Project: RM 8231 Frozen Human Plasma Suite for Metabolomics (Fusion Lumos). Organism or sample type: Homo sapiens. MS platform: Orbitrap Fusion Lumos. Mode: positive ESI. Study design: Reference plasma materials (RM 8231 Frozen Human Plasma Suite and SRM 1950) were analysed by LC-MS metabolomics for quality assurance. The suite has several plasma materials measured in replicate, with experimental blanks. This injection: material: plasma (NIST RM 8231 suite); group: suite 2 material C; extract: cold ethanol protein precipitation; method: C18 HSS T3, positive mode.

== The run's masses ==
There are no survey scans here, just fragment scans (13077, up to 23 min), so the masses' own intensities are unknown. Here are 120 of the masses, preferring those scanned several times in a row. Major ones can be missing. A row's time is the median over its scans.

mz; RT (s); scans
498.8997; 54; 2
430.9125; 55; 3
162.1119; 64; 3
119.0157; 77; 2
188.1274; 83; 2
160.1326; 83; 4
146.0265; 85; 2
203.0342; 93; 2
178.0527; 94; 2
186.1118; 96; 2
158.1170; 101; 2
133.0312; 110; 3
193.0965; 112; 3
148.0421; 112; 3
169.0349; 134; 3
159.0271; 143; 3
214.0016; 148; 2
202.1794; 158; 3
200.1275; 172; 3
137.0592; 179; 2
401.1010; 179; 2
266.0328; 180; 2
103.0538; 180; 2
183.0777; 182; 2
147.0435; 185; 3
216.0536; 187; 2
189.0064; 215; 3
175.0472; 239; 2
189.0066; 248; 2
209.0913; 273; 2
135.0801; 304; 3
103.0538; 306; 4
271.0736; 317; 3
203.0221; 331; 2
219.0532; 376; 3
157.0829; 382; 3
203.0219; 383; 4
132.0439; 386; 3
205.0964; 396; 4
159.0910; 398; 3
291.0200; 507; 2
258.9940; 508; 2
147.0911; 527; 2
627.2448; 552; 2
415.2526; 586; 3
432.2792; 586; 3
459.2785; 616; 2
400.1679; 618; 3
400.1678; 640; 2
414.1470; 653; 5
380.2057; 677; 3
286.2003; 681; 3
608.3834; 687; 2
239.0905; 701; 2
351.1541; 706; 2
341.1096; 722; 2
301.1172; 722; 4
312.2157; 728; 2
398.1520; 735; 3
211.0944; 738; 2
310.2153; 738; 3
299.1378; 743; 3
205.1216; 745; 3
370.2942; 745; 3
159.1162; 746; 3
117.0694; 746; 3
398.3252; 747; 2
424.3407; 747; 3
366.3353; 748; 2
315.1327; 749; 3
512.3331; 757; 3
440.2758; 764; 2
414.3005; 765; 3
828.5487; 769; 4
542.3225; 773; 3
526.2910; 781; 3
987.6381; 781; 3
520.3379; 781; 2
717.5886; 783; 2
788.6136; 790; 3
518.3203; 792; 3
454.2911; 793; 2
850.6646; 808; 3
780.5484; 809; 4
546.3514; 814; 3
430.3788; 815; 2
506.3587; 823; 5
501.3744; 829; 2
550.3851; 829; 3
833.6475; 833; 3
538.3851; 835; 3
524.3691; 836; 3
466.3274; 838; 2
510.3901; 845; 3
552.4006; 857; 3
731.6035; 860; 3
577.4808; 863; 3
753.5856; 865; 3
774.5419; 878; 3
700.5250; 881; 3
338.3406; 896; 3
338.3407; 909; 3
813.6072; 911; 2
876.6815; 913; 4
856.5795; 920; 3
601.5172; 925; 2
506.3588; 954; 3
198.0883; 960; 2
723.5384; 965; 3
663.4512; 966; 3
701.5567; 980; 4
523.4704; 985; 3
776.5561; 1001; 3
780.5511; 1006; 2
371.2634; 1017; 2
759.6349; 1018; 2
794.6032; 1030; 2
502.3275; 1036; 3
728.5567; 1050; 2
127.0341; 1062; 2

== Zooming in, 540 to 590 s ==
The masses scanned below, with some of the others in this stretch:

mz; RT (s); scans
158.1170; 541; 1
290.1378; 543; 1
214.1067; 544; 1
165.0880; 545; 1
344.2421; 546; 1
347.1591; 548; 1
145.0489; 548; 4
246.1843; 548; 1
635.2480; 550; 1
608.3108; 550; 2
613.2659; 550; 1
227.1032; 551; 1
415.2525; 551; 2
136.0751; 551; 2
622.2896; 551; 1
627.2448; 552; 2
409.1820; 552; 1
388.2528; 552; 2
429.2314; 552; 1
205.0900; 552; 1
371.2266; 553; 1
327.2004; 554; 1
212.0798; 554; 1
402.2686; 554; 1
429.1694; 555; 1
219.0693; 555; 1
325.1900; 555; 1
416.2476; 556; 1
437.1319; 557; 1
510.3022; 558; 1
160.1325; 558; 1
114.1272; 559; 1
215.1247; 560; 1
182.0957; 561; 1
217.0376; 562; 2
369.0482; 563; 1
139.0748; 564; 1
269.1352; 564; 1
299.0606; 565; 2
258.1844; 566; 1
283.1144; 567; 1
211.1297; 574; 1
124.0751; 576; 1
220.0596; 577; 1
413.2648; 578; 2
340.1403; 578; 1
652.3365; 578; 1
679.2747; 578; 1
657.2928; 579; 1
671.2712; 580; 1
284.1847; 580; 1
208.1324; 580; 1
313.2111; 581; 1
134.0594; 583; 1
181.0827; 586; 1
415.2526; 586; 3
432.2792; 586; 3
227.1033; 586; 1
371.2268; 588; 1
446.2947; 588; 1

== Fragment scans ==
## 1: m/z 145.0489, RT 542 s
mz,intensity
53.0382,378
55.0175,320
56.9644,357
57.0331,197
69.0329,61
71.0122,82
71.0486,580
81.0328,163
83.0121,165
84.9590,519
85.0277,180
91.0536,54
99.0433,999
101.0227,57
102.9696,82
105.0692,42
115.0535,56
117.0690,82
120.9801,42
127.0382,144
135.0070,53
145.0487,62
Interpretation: Composition C6H9O4+; not identified further.
Peak formulas, by exact mass: 53.0382 = C4H5+ | 55.0175 = C3H3O+ | 57.0331 = C3H5O+ | 69.0329 = C4H5O+ | 71.0122 = C3H3O2+ | 71.0486 = C4H7O+ | 81.0328 = C5H5O+ | 83.0121 = C4H3O2+ | 85.0277 = C4H5O2+ | 99.0433 = C5H7O2+ | 101.0227 = C4H5O3+ | 127.0382 = C6H7O3+ | 145.0487 = precursor

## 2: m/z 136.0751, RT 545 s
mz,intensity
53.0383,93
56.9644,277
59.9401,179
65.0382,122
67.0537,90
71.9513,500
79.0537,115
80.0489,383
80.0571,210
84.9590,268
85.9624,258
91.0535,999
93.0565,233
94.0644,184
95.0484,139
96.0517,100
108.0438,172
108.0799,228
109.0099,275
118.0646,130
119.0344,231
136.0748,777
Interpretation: Composition C8H10NO+; not identified further.

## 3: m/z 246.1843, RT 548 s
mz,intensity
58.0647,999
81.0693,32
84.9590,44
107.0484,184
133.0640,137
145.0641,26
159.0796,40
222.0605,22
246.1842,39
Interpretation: [M+H-H2O]+ of C16H25NO2, probably Desvenlafaxine, CN(C)CC(c1ccc(O)cc1)C1(O)CCCCC1. Likely class: Organooxygen compounds.
Peak formulas, by exact mass: 58.0647 = C3H8N+ dimethyliminium | 107.0484 = C7H7O+ | 133.0640 = C9H9O+ | 246.1842 = precursor
Structure candidates, most likely first: 0.79 Desvenlafaxine, CN(C)CC(c1ccc(O)cc1)C1(O)CCCCC1 as [M+H-H2O]+ | 0.07 4-[1-(cyclohexen-1-yl)-2-(dimethylamino)ethyl]phenol, CN(C)CC(C1=CCCCC1)c1ccc(O)cc1 as [M+H]+ | 0.14 none of these

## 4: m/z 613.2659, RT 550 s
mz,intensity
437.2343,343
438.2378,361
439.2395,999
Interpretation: Composition C24H46NaO16+; not identified further. This ion alone may not settle the call.

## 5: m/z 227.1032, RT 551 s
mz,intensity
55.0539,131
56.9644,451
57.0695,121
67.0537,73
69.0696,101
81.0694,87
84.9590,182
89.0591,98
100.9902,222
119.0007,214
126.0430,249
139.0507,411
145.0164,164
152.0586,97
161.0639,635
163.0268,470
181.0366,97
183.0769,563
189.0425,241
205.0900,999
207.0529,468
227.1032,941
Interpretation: Low-mass fragments fit 89.0591 C4H9O2+, 81.0694 C6H9+, 69.0696 C5H9+, 67.0537 C5H7+, 57.0695 C4H9+, 55.0539 C4H7+.

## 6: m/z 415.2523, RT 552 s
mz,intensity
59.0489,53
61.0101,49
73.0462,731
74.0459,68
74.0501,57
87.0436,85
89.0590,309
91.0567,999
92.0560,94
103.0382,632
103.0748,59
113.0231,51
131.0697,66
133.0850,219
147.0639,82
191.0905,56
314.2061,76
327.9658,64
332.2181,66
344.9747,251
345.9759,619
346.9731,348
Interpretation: Ion formula probably C18H39O10+. Much of the strong signal is not assigned to this ion.

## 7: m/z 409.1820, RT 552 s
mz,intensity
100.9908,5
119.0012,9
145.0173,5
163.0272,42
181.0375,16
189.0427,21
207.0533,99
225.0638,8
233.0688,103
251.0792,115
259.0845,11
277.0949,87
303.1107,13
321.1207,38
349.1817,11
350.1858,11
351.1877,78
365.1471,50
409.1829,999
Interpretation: Composition C16H34KO9+; not identified further. This ion alone may not settle the call.

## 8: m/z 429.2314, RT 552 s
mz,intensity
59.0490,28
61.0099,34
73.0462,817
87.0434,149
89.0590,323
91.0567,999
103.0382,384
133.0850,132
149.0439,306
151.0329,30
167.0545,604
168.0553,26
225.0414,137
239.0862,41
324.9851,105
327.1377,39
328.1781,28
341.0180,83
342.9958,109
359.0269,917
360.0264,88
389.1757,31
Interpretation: Likely siloxane background ion.

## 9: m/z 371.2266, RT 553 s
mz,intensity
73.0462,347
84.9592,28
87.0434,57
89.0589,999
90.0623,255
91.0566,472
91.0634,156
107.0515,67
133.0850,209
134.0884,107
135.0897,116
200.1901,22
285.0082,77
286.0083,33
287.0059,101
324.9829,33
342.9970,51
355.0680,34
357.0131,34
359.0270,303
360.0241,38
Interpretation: Tentatively Octaethylene glycol, OCCOCCOCCOCCOCCOCCOCCOCCO (C16H34O9, [M+H]+). Much of the strong signal is not assigned to this ion.

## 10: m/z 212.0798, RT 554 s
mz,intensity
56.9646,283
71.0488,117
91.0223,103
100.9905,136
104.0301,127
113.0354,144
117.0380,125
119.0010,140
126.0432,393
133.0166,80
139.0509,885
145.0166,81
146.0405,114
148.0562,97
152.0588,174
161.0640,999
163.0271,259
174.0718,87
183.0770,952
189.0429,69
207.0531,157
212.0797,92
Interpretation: Neutral losses: C2H4O2 to 152.0588. Low-mass fragments fit 71.0488 C4H7O+.

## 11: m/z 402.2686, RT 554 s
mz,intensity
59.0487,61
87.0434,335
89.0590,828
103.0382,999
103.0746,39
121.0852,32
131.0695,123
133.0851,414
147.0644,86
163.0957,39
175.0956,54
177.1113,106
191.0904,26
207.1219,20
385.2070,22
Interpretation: Tentatively COCCOCCOCCOCCOCCOCCOCCOCCO (C17H36O9, [M+NH4]+).
Peak formulas, by exact mass: 59.0487 = C3H7O+ | 87.0434 = C4H7O2+ | 89.0590 = C4H9O2+ | 103.0382 = C4H7O3+ | 131.0695 = C6H11O3+ | 133.0851 = C6H13O3+ | 147.0644 = C6H11O4+ | 175.0956 = C8H15O4+ | 177.1113 = C8H17O4+
Structure candidates for C17H36O9 [M+NH4]+, most likely first: 0.57 COCCOCCOCCOCCOCCOCCOCCOCCO | 0.43 none of these

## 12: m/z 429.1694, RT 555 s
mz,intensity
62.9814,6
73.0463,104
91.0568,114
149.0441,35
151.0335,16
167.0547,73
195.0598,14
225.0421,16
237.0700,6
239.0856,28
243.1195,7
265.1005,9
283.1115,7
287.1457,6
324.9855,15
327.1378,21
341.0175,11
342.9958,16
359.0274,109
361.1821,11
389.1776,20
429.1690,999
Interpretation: Likely siloxane background ion.

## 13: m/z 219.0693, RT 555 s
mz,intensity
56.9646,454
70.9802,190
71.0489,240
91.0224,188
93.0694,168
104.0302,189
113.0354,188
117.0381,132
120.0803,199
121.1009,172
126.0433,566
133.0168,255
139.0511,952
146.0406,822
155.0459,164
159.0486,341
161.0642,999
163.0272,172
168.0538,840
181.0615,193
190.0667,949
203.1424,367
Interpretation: Neutral losses: C2H4O2 to 159.0486. Low-mass fragments fit 93.0694 C7H9+, 71.0489 C4H7O+.

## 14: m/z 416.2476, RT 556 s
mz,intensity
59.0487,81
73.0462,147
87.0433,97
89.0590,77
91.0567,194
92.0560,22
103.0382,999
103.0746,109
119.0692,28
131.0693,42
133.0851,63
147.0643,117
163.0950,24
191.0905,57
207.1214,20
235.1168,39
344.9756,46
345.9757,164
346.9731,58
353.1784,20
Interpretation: Likely magnesium adduct ion: MgC17H36N4O6+.

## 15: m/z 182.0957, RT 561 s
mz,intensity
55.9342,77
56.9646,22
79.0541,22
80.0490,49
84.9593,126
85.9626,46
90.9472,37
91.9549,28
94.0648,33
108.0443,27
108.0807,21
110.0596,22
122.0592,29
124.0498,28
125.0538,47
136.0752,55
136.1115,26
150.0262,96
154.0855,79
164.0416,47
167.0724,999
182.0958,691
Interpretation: Likely formula C13H11N ([M+H]+, ion C13H12N+). Likely class: Indoles and derivatives.
Peak formulas, by exact mass: 80.0490 = C5H6N+ | 167.0724 = C12H9N+• | 182.0958 = precursor
Structure candidates for C13H11N [M+H]+, most likely first: 0.06 9-methylcarbazole, Cn1c2ccccc2c2ccccc21 | 0.04 3-Methylcarbazole, Cc1ccc2[nH]c3ccccc3c2c1 | 0.90 none of these

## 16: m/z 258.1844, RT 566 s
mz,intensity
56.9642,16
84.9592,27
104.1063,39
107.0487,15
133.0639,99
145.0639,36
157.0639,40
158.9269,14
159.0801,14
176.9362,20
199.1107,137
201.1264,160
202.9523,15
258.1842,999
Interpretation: Likely Dextrorphan, CN1CCC23CCCCC2C1Cc1ccc(O)cc13 or a close isomer (C17H23NO, [M+H]+). Likely class: Morphinans.
Peak formulas, by exact mass: 104.1063 = C5H14NO+ | 107.0487 = C7H7O+ | 133.0639 = C9H9O+ | 145.0639 = C10H9O+ | 157.0639 = C11H9O+ | 159.0801 = C11H11O+ | 199.1107 = C14H15O+ | 201.1264 = C14H17O+ | 258.1842 = precursor
Structure candidates for C17H23NO [M+H]+, most likely first: 0.46 Dextrorphan, CN1CCC23CCCCC2C1Cc1ccc(O)cc13 | 0.10 CN1CCC23CCCC2(CCc2ccc(O)cc23)C1 | 0.03 CN1CCC23CCCCC12CCc1c(O)cccc13 (in silico) | 0.03 CN1CCC23CCCCC2(Cc2ccc(O)cc23)C1 (in silico) | 0.38 none of these

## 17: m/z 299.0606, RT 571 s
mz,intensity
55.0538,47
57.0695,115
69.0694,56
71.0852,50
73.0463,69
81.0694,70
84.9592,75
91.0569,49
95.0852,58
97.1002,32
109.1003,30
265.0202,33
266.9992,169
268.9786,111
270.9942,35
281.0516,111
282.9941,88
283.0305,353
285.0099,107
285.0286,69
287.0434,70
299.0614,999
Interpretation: Low-mass fragments fit 97.1002 C7H13+, 95.0852 C7H11+, 81.0694 C6H9+, 71.0852 C5H11+, 69.0694 C5H9+, 57.0695 C4H9+, 55.0538 C4H7+.

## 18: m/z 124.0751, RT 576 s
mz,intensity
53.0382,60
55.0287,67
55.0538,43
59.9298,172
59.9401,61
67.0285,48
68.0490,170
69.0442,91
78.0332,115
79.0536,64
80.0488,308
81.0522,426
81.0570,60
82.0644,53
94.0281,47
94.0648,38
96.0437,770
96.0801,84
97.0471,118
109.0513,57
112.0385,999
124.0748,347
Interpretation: Likely formula C7H9NO ([M+H]+, ion C7H10NO+).

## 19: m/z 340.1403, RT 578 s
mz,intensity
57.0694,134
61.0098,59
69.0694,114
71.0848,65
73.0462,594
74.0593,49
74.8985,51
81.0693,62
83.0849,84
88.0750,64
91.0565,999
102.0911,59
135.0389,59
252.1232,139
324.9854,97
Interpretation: Low-mass fragments fit 102.0911 C5H12NO+, 88.0750 C4H10NO+, 83.0849 C6H11+, 81.0693 C6H9+, 71.0848 C5H11+, 69.0694 C5H9+, 57.0694 C4H9+.

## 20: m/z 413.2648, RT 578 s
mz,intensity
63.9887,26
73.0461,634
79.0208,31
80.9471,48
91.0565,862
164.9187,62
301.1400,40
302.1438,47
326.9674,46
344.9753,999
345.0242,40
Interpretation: Composition C24H38NaO4+; not identified further. A better scan would help confirm this. Much of the strong signal is not assigned to this ion.

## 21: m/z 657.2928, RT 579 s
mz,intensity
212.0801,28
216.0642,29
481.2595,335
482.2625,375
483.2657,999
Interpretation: Composition C26H50NaO17+; not identified further. This ion alone may not settle the call.

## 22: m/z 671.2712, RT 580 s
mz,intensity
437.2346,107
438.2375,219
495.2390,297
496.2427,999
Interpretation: Composition C26H48NaO18+; not identified further. This ion alone may not settle the call. Much of the strong signal is not assigned to this ion.

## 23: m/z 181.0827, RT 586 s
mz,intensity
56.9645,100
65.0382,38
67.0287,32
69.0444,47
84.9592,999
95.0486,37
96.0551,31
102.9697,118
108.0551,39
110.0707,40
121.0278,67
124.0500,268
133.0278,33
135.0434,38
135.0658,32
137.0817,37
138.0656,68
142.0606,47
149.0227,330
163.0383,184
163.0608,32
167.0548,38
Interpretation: Low-mass fragments fit 138.0656 C6H8N3O+, 124.0500 C5H6N3O+.

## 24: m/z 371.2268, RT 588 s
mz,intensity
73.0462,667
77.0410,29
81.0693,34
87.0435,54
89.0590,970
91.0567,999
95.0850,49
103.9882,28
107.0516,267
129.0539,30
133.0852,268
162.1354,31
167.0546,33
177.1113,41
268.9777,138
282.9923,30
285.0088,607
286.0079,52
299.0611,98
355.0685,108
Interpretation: Likely siloxane background ion.

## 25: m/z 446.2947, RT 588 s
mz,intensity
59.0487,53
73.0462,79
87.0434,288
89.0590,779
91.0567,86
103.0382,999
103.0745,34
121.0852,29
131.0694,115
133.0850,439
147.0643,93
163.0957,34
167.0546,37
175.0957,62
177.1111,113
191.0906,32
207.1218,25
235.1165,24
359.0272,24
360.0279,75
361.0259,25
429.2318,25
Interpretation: Likely formula C19H40O10 ([M+NH4]+, ion C19H44NO10+). Likely class: Organooxygen compounds.
Peak formulas, by exact mass: 59.0487 = C3H7O+ | 87.0434 = C4H7O2+ | 89.0590 = C4H9O2+ | 103.0382 = C4H7O3+ | 131.0694 = C6H11O3+ | 133.0850 = C6H13O3+ | 147.0643 = C6H11O4+ | 175.0957 = C8H15O4+ | 177.1111 = C8H17O4+
Structure candidates for C19H40O10 [M+NH4]+, most likely first: 0.46 nonaethylene glycol monomethyl ether, COCCOCCOCCOCCOCCOCCOCCOCCOCCO | 0.54 none of these

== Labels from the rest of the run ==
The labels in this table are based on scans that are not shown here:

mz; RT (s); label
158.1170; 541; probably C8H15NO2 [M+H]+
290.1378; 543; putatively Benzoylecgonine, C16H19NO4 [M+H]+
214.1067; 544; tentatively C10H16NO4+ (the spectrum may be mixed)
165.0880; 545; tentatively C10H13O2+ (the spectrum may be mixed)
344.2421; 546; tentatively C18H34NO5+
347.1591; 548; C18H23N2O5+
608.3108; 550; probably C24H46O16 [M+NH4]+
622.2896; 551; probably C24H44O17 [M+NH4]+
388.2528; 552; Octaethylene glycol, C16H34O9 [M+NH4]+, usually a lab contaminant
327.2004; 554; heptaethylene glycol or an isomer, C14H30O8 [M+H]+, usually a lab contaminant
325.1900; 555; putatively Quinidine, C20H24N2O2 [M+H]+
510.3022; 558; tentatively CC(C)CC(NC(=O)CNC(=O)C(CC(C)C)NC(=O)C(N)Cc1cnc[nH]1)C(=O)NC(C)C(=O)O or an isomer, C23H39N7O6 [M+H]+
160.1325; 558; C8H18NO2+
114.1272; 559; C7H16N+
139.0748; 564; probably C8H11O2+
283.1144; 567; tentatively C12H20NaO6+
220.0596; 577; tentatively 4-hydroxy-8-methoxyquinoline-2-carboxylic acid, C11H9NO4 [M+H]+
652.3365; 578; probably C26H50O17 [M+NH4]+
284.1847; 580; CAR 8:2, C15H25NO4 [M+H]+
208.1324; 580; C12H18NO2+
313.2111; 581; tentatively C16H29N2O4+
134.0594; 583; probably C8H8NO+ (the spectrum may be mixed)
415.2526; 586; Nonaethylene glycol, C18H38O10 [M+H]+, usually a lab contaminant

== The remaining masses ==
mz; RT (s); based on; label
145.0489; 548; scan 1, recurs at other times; C6H9O4+ (perhaps background, or a peak's tail)
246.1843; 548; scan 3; likely Desvenlafaxine, C16H25NO2 [M+H-H2O]+
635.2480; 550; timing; probably [M+2Na-H]+ of the molecule that gives 608.3108 (C24H46O16)
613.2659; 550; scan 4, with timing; probably [M+Na]+ of the molecule that gives 608.3108 (C24H46O16)
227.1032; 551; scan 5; no label
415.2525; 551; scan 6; tentatively C18H39O10+ (the spectrum may be mixed), in a PEG-type series, so probably a contaminant
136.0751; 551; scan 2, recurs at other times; probably C8H10NO+ (perhaps background, or a peak's tail)
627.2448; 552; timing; probably [M+Na]+ of the molecule that gives 622.2896 (C24H44O17)
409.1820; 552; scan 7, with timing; probably [M+K]+ of the molecule that gives 388.2528 (Octaethylene glycol), usually a lab contaminant
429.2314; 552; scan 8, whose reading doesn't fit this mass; no label
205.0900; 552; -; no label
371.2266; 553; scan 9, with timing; probably [M+H]+ of the molecule that gives 388.2528 (Octaethylene glycol), usually a lab contaminant
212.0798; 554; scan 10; no label
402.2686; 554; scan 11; tentatively COCCOCCOCCOCCOCCOCCOCCOCCO, C17H36O9 [M+NH4]+, usually a lab contaminant
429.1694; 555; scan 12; probably a siloxane background ion
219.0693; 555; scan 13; no label
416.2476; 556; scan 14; probably a magnesium adduct ion
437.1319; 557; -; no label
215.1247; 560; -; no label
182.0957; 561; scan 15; probably C13H11N [M+H]+
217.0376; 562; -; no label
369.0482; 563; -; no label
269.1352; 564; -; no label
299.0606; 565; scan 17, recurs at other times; no label (perhaps background, or a peak's tail)
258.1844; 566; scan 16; likely Dextrorphan or an isomer, C17H23NO [M+H]+
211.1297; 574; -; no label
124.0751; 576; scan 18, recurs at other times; probably C7H9NO [M+H]+ (perhaps background, or a peak's tail)
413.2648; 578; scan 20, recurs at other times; probably C24H38NaO4+ (the spectrum may be mixed) (perhaps background, or a peak's tail)
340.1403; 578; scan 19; no label
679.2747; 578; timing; probably [M+2Na-H]+ of the molecule that gives 652.3365 (C26H50O17)
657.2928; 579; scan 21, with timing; probably [M+Na]+ of the molecule that gives 652.3365 (C26H50O17)
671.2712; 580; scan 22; probably C26H48NaO18+ (the spectrum may be mixed)
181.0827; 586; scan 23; no label
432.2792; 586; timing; probably [M+NH4]+ of the molecule that gives 415.2526 (Nonaethylene glycol), usually a lab contaminant
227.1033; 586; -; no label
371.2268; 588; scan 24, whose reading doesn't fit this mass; no label
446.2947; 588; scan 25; probably C19H40O10 [M+NH4]+

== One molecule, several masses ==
- At 550 s, 3 masses probably come from one molecule, C24H46O16: 608.3108 [M+NH4]+, 613.2659 [M+Na]+ and 635.2480 [M+2Na-H]+.
- At 551 s, 2 masses probably come from one molecule, C24H44O17: 622.2896 [M+NH4]+ and 627.2448 [M+Na]+.
- At 552 s, 3 masses probably come from one molecule, Octaethylene glycol (C16H34O9), usually a lab contaminant: 388.2528 [M+NH4]+, 371.2266 [M+H]+ and 409.1820 [M+K]+.
- At 578 s, 3 masses probably come from one molecule, C26H50O17: 652.3365 [M+NH4]+, 657.2928 [M+Na]+ and 679.2747 [M+2Na-H]+.
- At 586 s, 2 masses probably come from one molecule, Nonaethylene glycol (C18H38O10), usually a lab contaminant: 415.2526 [M+H]+ and 432.2792 [M+NH4]+.